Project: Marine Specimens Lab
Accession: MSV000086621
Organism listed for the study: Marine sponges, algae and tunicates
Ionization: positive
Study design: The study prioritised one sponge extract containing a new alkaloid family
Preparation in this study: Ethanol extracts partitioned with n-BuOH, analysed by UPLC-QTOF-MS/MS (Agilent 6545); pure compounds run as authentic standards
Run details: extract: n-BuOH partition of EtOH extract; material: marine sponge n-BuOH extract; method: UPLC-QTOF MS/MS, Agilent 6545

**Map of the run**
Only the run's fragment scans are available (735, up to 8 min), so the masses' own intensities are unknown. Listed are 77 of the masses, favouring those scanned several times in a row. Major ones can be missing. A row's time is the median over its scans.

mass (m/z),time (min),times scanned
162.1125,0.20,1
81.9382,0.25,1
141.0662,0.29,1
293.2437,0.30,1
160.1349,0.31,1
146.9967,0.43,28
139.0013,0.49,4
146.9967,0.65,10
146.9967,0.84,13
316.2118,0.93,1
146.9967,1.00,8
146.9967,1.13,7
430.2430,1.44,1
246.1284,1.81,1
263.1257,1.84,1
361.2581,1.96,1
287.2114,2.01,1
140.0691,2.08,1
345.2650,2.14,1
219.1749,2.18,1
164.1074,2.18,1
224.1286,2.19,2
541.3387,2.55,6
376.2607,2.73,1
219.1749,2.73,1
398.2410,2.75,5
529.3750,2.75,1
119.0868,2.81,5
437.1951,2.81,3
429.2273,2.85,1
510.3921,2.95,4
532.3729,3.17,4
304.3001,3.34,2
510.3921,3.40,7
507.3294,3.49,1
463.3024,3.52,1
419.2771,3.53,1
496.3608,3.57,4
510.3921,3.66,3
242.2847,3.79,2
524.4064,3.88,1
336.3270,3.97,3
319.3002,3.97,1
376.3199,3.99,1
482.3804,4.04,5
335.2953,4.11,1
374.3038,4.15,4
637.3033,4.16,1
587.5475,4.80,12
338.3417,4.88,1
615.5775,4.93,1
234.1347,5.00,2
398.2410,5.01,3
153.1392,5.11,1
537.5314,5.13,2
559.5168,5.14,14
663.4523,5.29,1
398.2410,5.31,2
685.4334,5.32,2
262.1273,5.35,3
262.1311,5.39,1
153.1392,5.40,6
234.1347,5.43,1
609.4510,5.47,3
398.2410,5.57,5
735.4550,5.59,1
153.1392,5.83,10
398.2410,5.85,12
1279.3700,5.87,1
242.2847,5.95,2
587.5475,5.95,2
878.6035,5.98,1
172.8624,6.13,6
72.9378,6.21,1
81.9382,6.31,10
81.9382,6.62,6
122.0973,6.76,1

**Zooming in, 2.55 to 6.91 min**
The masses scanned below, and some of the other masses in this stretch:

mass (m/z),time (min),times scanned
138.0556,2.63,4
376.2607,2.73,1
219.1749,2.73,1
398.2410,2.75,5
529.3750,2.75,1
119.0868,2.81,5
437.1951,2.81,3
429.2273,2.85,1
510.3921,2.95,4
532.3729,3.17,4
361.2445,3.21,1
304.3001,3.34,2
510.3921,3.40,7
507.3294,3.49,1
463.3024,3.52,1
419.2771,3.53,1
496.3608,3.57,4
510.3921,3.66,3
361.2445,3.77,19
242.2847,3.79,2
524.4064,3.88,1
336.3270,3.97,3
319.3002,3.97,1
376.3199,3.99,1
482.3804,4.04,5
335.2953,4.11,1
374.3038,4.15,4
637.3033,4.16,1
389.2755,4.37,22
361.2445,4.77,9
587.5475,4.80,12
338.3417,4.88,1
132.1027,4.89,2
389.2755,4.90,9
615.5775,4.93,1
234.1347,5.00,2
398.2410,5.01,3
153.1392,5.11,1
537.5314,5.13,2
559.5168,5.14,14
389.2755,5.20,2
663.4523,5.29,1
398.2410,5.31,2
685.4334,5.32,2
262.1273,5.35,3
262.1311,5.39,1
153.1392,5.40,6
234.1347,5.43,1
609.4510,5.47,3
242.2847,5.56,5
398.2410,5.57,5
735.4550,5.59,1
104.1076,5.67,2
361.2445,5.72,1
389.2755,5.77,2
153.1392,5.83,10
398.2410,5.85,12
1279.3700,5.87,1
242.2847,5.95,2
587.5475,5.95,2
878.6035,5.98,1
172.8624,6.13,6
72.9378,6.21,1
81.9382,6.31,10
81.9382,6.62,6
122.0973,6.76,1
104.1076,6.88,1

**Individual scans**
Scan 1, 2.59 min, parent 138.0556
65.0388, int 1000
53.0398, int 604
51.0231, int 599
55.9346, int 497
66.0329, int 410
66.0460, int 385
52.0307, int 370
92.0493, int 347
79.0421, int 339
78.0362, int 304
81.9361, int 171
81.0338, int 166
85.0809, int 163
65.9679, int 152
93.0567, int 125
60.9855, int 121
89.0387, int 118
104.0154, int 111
Ion formula C7H8NO2+; adduct and structure open. Estimated probability 1.00. Class: Pyridines and derivatives.
Peak assignments:
- m/z 92.0493 C6H6N+ (CH2O2 lost)
- m/z 81.0338 C5H5O+ (C2H3NO lost)
- m/z 66.0329 C4H4N+ (C3H4O2 lost)
- m/z 65.0388 C5H5+ (C2H3NO2 lost)
- m/z 53.0398 C4H5+ (C3H3NO2 lost)
- m/z 51.0231 C4H3+ (C3H5NO2 lost)

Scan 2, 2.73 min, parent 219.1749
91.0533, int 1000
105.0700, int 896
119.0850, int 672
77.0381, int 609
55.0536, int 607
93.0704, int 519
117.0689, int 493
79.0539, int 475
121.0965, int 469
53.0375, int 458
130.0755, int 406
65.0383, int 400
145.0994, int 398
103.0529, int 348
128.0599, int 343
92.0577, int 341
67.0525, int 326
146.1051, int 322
Ion formula C15H23O+; adduct and structure open. Estimated probability 0.98.
Peak assignments:
- m/z 119.0850 C9H11+ (C6H12O lost)
- m/z 117.0689 C9H9+ (C6H14O lost)
- m/z 105.0700 C8H9+ (C7H14O lost)
- m/z 103.0529 C8H7+ (C7H16O lost)
- m/z 93.0704 C7H9+ (C8H14O lost)
- m/z 91.0533 C7H7+ (C8H16O lost)
- m/z 79.0539 C6H7+ (C9H16O lost)
- m/z 77.0381 C6H5+ (C9H18O lost)
- m/z 65.0383 C5H5+ (C10H18O lost)
- m/z 55.0536 C4H7+ (C11H16O lost)
- m/z 53.0375 C4H5+ (C11H18O lost)

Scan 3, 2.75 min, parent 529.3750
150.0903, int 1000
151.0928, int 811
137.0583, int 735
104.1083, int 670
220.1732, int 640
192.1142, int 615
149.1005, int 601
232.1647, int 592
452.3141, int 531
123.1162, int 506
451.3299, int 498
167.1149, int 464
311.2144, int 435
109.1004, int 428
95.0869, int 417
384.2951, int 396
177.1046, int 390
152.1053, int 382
Losses from the precursor: C6H6 to 451.3299. Fragments with one fitting formula: 104.1083 C5H14NO+, 95.0869 C7H11+. Possible markers: 104.1083 (choline).

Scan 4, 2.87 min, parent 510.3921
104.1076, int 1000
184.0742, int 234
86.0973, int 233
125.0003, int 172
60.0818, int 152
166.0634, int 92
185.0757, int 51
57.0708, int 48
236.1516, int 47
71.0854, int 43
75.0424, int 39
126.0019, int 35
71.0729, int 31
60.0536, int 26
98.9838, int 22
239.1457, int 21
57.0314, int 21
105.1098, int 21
LPC O-18:0, C26H56NO6P, [M+H]+ (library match).
Peak assignments:
- m/z 125.0003 C2H6O4P+
- m/z 104.1076 C5H14NO+
- m/z 86.0973 C5H12N+
- m/z 71.0854 C5H11+
- m/z 60.0818 C3H10N+
- m/z 57.0708 C4H9+

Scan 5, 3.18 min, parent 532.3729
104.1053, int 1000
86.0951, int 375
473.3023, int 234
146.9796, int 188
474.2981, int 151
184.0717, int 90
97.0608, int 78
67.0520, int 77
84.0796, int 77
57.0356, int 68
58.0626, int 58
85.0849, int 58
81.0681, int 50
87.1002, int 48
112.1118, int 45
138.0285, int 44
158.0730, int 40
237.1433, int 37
Ion formula C26H56NNaO6P+; adduct and structure open. Much of the strong signal is not assigned to this ion.

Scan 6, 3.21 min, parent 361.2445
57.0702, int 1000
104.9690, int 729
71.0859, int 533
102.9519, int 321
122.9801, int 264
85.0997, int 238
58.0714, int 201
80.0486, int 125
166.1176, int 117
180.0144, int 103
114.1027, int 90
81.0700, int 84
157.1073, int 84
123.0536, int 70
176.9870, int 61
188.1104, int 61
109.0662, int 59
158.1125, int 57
Fragments with one fitting formula: 85.0997 C6H13+, 81.0700 C6H9+, 71.0859 C5H11+, 57.0702 C4H9+.

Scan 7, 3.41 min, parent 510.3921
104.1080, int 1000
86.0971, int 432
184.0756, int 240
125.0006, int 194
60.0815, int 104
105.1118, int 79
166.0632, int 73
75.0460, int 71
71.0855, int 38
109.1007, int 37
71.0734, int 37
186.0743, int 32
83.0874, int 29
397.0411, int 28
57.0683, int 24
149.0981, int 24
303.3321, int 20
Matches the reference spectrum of LPC O-18:0: C26H56NO6P, ion [M+H]+.
Peak assignments:
- m/z 125.0006 C2H6O4P+
- m/z 104.1080 C5H14NO+
- m/z 86.0971 C5H12N+
- m/z 71.0855 C5H11+
- m/z 60.0815 C3H10N+
- m/z 57.0683 C4H9+

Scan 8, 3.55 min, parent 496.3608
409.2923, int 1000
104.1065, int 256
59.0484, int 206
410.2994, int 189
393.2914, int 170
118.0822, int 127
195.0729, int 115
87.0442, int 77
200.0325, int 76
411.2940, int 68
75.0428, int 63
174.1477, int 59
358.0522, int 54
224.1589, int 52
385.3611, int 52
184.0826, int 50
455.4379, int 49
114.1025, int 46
Fragments with one fitting formula: 104.1065 C5H14NO+, 87.0442 C4H7O2+, 75.0428 C3H7O2+, 59.0484 C3H7O+. Possible markers: 104.1065 (choline).

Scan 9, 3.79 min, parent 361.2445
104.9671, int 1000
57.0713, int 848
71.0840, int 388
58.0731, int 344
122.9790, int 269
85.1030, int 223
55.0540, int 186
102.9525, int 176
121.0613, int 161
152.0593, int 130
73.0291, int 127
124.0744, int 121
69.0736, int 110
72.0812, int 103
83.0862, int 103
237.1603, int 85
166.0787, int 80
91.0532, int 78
Fragments with one fitting formula: 83.0862 C6H11+, 73.0291 C3H5O2+, 72.0812 C4H10N+, 71.0840 C5H11+, 57.0713 C4H9+, 55.0540 C4H7+.

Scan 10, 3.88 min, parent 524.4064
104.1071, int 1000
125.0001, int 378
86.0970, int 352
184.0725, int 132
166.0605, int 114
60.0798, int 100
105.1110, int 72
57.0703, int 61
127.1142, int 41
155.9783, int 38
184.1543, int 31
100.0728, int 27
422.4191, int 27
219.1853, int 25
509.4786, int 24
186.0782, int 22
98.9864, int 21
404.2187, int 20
Ion formula C27H59NO6P+; adduct and structure open. Estimated probability 1.00. Class: Glycerophospholipids.
Peak assignments:
- m/z 184.0725 C5H15NO4P+
- m/z 125.0001 C2H6O4P+
- m/z 104.1071 C5H14NO+
- m/z 86.0970 C5H12N+
- m/z 60.0798 C3H10N+
- m/z 57.0703 C4H9+

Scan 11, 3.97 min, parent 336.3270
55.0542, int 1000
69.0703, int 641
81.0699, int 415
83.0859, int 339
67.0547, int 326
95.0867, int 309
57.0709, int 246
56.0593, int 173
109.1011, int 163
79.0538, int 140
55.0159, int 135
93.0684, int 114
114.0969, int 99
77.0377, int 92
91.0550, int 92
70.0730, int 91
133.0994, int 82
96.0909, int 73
Ion formula C22H42NO+; adduct and structure open. Estimated probability 1.00.
Peak assignments:
- m/z 109.1011 C8H13+
- m/z 95.0867 C7H11+
- m/z 93.0684 C7H9+
- m/z 91.0550 C7H7+
- m/z 83.0859 C6H11+
- m/z 81.0699 C6H9+
- m/z 79.0538 C6H7+
- m/z 77.0377 C6H5+
- m/z 69.0703 C5H9+
- m/z 67.0547 C5H7+
- m/z 57.0709 C4H9+
- m/z 55.0542 C4H7+

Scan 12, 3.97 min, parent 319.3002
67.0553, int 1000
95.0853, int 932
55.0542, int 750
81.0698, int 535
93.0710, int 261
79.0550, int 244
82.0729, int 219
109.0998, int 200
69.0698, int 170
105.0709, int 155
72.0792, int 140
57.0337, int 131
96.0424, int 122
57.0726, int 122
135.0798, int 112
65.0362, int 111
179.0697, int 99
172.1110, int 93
Ion formula probably C22H39O+. Another ion of the same compound would help confirm this. Estimated probability 0.64.
Peak assignments:
- m/z 135.0798 C9H11O+ (C13H28 lost)
- m/z 109.0998 C8H13+
- m/z 105.0709 C8H9+
- m/z 95.0853 C7H11+
- m/z 93.0710 C7H9+
- m/z 81.0698 C6H9+
- m/z 79.0550 C6H7+
- m/z 69.0698 C5H9+
- m/z 67.0553 C5H7+
- m/z 57.0337 C3H5O+
- m/z 55.0542 C4H7+

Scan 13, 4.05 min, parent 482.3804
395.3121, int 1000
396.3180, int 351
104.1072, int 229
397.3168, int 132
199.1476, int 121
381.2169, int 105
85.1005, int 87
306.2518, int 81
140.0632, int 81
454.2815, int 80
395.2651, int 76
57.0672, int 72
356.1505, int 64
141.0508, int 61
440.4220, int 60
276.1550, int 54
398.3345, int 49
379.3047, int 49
Fragments with one fitting formula: 104.1072 C5H14NO+, 85.1005 C6H13+. Possible markers: 104.1072 (choline).

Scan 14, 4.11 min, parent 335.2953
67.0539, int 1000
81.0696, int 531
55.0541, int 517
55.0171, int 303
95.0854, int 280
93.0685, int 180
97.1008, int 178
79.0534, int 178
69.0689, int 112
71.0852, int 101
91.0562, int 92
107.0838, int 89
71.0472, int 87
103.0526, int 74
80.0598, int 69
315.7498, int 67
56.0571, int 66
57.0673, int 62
Ion formula C22H39O2+; adduct and structure open. Estimated probability 0.99.
Peak assignments:
- m/z 103.0526 C8H7+
- m/z 97.1008 C7H13+
- m/z 95.0854 C7H11+
- m/z 93.0685 C7H9+
- m/z 81.0696 C6H9+
- m/z 79.0534 C6H7+
- m/z 71.0852 C5H11+
- m/z 69.0689 C5H9+
- m/z 67.0539 C5H7+
- m/z 55.0541 C4H7+
- m/z 55.0171 C3H3O+

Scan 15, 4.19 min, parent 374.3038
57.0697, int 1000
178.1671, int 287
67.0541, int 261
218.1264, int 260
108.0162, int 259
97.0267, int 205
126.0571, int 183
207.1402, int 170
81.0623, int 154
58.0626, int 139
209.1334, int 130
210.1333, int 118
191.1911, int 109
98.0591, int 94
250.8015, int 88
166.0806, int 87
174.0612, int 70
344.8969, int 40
Ion formula probably C22H41NNaO2+. Another ion of the same compound would help confirm this. Estimated probability 0.84.
Peak assignments:
- m/z 98.0591 C5H8NO+
- m/z 97.0267 C3H6NaO2+
- m/z 67.0541 C5H7+
- m/z 57.0697 C4H9+

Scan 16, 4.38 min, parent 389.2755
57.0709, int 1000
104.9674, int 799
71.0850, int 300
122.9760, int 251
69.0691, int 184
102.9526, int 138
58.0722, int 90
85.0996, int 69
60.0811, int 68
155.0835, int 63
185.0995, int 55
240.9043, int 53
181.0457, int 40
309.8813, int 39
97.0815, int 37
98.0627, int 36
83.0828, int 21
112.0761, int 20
Fragments with one fitting formula: 85.0996 C6H13+, 71.0850 C5H11+, 69.0691 C5H9+, 60.0811 C3H10N+, 57.0709 C4H9+.

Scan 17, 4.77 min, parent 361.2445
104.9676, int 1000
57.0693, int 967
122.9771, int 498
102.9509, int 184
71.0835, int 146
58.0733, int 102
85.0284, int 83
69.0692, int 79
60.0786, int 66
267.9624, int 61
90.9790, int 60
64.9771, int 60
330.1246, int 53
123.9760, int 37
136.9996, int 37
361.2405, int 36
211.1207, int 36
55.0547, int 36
Fragments with one fitting formula: 85.0284 C4H5O2+, 69.0692 C5H9+, 57.0693 C4H9+.

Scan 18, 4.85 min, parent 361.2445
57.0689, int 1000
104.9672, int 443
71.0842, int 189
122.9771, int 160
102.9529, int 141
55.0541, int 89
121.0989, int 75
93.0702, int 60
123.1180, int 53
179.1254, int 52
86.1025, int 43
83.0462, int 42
Fragments with one fitting formula: 123.1180 C9H15+, 93.0702 C7H9+, 71.0842 C5H11+, 57.0689 C4H9+, 55.0541 C4H7+.

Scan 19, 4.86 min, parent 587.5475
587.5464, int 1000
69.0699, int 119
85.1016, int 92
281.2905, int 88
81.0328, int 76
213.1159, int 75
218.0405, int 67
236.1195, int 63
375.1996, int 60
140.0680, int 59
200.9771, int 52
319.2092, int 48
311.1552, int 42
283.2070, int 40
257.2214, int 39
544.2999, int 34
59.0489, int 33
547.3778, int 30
Ion formula C36H72N2NaO2+; adduct and structure open. Another ion of the same compound would help confirm this.

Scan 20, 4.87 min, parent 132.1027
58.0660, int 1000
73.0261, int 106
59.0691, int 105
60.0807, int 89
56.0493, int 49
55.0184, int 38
Ion formula probably C6H14NO2+. Estimated probability 0.86.
Peak assignments:
- m/z 60.0807 C3H10N+ (C3H4O2 lost)
- m/z 58.0660 C3H8N+ (C3H6O2 lost)
- m/z 56.0493 C3H6N+ (C3H8O2 lost)
Chance of each structure:
- (2-methoxy-2-oxoethyl)-trimethylazanium, COC(=O)C[N+](C)(C)C as [M]+ (14%)
- (3-hydroxy-2-oxopropyl)-trimethylazanium, C[N+](C)(C)CC(=O)CO as [M]+ (5%)
- Beta-alanine betaine, C[N+](C)(C)CCC(=O)[O-] as [M]+ (4%)
- not listed (77%)

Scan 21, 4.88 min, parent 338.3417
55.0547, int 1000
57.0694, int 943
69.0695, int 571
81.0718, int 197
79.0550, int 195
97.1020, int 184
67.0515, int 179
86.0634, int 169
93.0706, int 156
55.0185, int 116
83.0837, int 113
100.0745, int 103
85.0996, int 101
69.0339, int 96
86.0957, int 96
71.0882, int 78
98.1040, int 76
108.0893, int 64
Likely formula C22H43NO ([M+H]+, ion C22H44NO+). Estimated probability 0.92.
Peak assignments:
- m/z 100.0745 C5H10NO+
- m/z 97.1020 C7H13+
- m/z 93.0706 C7H9+
- m/z 86.0957 C5H12N+
- m/z 85.0996 C6H13+
- m/z 79.0550 C6H7+
- m/z 69.0695 C5H9+
- m/z 69.0339 C4H5O+
- m/z 57.0694 C4H9+
- m/z 55.0547 C4H7+
- m/z 55.0185 C3H3O+

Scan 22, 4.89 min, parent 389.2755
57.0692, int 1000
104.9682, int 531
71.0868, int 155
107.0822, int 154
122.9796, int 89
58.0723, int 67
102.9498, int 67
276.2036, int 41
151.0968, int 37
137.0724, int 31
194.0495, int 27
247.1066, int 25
Fragments with one fitting formula: 71.0868 C5H11+, 57.0692 C4H9+.

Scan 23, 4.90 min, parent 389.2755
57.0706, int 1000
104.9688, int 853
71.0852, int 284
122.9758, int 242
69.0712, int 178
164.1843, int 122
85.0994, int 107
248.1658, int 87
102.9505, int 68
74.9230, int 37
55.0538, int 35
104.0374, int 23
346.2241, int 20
Fragments with one fitting formula: 71.0852 C5H11+, 69.0712 C5H9+, 57.0706 C4H9+.

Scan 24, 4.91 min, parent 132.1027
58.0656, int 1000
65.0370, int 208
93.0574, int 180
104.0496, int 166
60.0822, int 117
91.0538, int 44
Ion formula probably C6H14NO2+. A better scan would help confirm this. Estimated probability 0.80.
Peak assignments:
- m/z 65.0370 C5H5+
- m/z 58.0656 C3H8N+ (C3H6O2 lost)

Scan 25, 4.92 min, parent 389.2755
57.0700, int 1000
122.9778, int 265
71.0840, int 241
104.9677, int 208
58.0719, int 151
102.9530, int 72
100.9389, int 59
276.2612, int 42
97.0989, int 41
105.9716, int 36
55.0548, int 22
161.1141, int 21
Fragments with one fitting formula: 71.0840 C5H11+, 57.0700 C4H9+.

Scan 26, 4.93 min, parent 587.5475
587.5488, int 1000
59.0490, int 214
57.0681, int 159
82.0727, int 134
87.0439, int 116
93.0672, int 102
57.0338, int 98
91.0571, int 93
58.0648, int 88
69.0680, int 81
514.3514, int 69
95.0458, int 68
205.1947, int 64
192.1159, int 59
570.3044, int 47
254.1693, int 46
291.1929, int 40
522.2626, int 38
Tentatively N-[2-(hexadecanoylamino)ethyl]octadecanamide, CCCCCCCCCCCCCCCCCC(=O)NCCNC(=O)CCCCCCCCCCCCCCC or a related isomer (C36H72N2O2, [M+Na]+). Another ion of the same compound would help confirm this. Estimated probability 0.65.
Peak assignments:
- m/z 587.5488 C36H72N2NaO2+ precursor
- m/z 205.1947 C15H25+
- m/z 95.0458 C4H8NaO+
- m/z 87.0439 C4H7O2+
- m/z 59.0490 C3H7O+
- m/z 58.0648 C3H8N+
- m/z 57.0338 C3H5O+

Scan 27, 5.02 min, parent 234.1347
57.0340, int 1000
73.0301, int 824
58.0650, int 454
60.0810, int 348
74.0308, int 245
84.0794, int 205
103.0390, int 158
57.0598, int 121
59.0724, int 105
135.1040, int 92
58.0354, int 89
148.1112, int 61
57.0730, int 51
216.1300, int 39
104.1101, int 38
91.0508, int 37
Ion formula C10H20NO5+; adduct and structure open. Estimated probability 1.00.
Peak assignments:
- m/z 103.0390 C4H7O3+ (C6H13NO2 lost)
- m/z 84.0794 C5H10N+ (C5H10O5 lost)
- m/z 60.0810 C3H10N+ (C7H10O5 lost)
- m/z 58.0650 C3H8N+ (C7H12O5 lost)
- m/z 57.0340 C3H5O+ (C7H15NO4 lost)
Chance of each structure:
- C[N+](C)(C)CCOC(=O)C(O)CCC(=O)O as [M]+ (in silico) (9%)
- Hydroxypropionylcarnitine, C[N+](C)(C)CC(CC(=O)[O-])OC(=O)CCO as [M+H]+ (6%)
- not listed (85%)

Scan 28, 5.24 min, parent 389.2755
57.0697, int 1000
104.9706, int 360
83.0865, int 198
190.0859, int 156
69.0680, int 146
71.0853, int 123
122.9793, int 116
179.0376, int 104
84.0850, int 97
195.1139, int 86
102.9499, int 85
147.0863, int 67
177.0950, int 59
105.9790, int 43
Fragments with one fitting formula: 83.0865 C6H11+, 71.0853 C5H11+, 57.0697 C4H9+.

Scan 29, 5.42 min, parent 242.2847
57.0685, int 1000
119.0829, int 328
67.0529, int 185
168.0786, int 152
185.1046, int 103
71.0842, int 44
Ion formula C16H36N+; adduct and structure open. Estimated probability 0.91. Class: Organonitrogen compounds.
Peak assignments:
- m/z 71.0842 C5H11+ (C11H25N lost)
- m/z 57.0685 C4H9+ (C12H27N lost)

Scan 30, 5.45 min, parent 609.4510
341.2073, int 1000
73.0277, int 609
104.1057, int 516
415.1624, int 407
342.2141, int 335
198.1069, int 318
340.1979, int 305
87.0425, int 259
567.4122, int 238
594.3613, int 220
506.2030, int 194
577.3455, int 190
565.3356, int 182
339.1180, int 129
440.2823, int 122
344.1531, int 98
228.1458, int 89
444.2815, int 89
Fragments with one fitting formula: 104.1057 C5H14NO+, 87.0425 C4H7O2+, 73.0277 C3H5O2+. Possible markers: 104.1057 (choline).

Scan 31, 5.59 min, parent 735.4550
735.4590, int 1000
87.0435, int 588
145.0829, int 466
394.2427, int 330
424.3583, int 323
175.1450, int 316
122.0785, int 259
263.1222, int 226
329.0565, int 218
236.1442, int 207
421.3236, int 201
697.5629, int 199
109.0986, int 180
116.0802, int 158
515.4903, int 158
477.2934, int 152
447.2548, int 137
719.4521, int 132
Fragments with one fitting formula: 116.0802 C4H10N3O+, 87.0435 C4H7O2+.

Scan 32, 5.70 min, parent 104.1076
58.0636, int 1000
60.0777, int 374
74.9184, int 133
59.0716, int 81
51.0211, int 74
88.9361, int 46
Ion formula C5H14NO+; adduct and structure open. Estimated probability 1.00.
Peak assignments:
- m/z 58.0636 C3H8N+ (C2H6O lost)

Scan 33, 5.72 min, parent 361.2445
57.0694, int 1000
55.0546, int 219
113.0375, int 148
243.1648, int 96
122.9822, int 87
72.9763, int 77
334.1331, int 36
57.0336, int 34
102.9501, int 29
Fragments with one fitting formula: 57.0694 C4H9+, 55.0546 C4H7+.

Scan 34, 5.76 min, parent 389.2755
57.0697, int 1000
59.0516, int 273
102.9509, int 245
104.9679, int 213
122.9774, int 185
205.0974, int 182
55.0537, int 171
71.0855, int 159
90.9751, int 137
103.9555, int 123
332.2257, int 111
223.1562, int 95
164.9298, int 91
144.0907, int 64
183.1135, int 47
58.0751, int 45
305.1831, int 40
Fragments with one fitting formula: 71.0855 C5H11+, 57.0697 C4H9+, 55.0537 C4H7+.

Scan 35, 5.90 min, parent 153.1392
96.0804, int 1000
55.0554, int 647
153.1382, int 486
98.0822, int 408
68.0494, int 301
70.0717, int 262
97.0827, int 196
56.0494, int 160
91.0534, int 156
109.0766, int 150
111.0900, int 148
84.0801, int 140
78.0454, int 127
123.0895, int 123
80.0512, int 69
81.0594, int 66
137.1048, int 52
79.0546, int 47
Ion formula C9H17N2+; adduct and structure open. Estimated probability 0.92.
Peak assignments:
- m/z 153.1382 C9H17N2+ precursor
- m/z 109.0766 C6H9N2+ (C3H8 lost)
- m/z 96.0804 C6H10N+ (C3H7N lost)
- m/z 84.0801 C5H10N+ (C4H7N lost)
- m/z 79.0546 C6H7+ (C3H10N2 lost)
- m/z 68.0494 C4H6N+ (C5H11N lost)
- m/z 56.0494 C3H6N+ (C6H11N lost)
- m/z 55.0554 C4H7+ (C5H10N2 lost)

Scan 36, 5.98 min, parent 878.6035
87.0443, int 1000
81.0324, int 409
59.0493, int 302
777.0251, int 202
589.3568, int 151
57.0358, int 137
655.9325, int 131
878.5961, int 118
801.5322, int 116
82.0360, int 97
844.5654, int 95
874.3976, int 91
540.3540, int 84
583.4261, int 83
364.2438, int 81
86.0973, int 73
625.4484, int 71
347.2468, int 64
Fragments with one fitting formula: 87.0443 C4H7O2+, 86.0973 C5H12N+, 59.0493 C3H7O+.

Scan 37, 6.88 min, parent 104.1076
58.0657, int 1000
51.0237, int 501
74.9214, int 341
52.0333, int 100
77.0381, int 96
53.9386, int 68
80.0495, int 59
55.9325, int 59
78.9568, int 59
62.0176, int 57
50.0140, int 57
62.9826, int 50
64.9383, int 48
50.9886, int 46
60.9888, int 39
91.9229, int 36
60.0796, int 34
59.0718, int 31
Losses from the precursor: C2H6O to 58.0657. Fragments with one fitting formula: 58.0657 C3H8N+.

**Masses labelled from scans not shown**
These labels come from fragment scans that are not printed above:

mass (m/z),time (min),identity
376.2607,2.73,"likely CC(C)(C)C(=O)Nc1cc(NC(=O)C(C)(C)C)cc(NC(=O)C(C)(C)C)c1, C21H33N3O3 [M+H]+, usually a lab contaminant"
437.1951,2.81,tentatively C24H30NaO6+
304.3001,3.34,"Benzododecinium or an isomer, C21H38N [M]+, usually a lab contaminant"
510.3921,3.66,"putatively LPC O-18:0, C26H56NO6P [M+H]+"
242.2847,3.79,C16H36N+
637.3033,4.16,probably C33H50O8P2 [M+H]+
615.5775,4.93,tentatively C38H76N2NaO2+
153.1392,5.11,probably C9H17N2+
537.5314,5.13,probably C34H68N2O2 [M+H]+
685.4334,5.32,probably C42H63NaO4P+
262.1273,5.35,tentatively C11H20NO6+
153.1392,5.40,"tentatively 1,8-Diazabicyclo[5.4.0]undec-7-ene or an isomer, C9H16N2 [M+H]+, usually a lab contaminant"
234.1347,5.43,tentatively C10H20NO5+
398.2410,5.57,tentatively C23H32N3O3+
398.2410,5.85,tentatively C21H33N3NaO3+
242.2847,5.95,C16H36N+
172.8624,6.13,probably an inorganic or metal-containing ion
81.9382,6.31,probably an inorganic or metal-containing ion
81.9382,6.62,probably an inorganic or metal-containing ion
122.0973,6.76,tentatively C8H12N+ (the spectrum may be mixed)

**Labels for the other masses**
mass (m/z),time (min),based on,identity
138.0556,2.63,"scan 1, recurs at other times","C7H8NO2+ (perhaps background, or a peak's tail)"
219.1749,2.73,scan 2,C15H23O+
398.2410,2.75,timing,"probably [M+Na]+ of the molecule that gives 376.2607 (C21H33N3O3), usually a lab contaminant"
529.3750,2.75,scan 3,unknown
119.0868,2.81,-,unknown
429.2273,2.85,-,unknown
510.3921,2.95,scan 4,"putatively LPC O-18:0, C26H56NO6P [M+H]+"
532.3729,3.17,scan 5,probably C26H56NNaO6P+ (the spectrum may be mixed)
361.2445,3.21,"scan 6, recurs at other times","unknown (perhaps background, or a peak's tail)"
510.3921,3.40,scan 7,"putatively LPC O-18:0, C26H56NO6P [M+H]+"
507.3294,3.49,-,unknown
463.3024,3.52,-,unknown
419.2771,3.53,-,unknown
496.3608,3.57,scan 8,unknown
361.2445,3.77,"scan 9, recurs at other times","unknown (perhaps background, or a peak's tail)"
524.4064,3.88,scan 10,C27H59NO6P+
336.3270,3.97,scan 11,C22H42NO+
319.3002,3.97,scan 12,tentatively C22H39O+
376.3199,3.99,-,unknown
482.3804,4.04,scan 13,unknown
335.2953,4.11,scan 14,C22H39O2+
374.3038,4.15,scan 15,tentatively C22H41NNaO2+
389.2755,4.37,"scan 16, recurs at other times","unknown (perhaps background, or a peak's tail)"
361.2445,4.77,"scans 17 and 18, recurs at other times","unknown (perhaps background, or a peak's tail)"
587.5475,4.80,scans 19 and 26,"tentatively N-[2-(hexadecanoylamino)ethyl]octadecanamide or an isomer, C36H72N2O2 [M+Na]+, usually a lab contaminant"
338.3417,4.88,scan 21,probably C22H43NO [M+H]+
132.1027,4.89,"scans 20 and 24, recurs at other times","tentatively C6H14NO2+ (perhaps background, or a peak's tail)"
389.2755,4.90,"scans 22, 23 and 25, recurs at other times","unknown (perhaps background, or a peak's tail)"
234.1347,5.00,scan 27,C10H20NO5+
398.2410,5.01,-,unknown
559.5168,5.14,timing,probably [M+Na]+ of the molecule that gives 537.5314 (C34H68N2O2)
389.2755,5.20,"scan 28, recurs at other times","unknown (perhaps background, or a peak's tail)"
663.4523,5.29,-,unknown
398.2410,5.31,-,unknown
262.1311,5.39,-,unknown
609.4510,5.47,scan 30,unknown
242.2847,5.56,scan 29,C16H36N+
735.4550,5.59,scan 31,unknown
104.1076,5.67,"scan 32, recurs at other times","C5H14NO+ (perhaps background, or a peak's tail)"
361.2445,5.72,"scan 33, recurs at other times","unknown (perhaps background, or a peak's tail)"
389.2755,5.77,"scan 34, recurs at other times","unknown (perhaps background, or a peak's tail)"
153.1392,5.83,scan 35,C9H17N2+
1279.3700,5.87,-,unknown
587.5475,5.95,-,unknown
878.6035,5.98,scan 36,unknown
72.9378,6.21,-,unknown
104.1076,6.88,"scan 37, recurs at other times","unknown (perhaps background, or a peak's tail)"

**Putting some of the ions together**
- At 2.73 min, 2 masses probably come from one molecule, likely CC(C)(C)C(=O)Nc1cc(NC(=O)C(C)(C)C)cc(NC(=O)C(C)(C)C)c1 (C21H33N3O3), usually a lab contaminant: 376.2607 [M+H]+ and 398.2410 [M+Na]+.
- At 5.13 min, 2 masses probably come from one molecule, C34H68N2O2: 537.5314 [M+H]+ and 559.5168 [M+Na]+.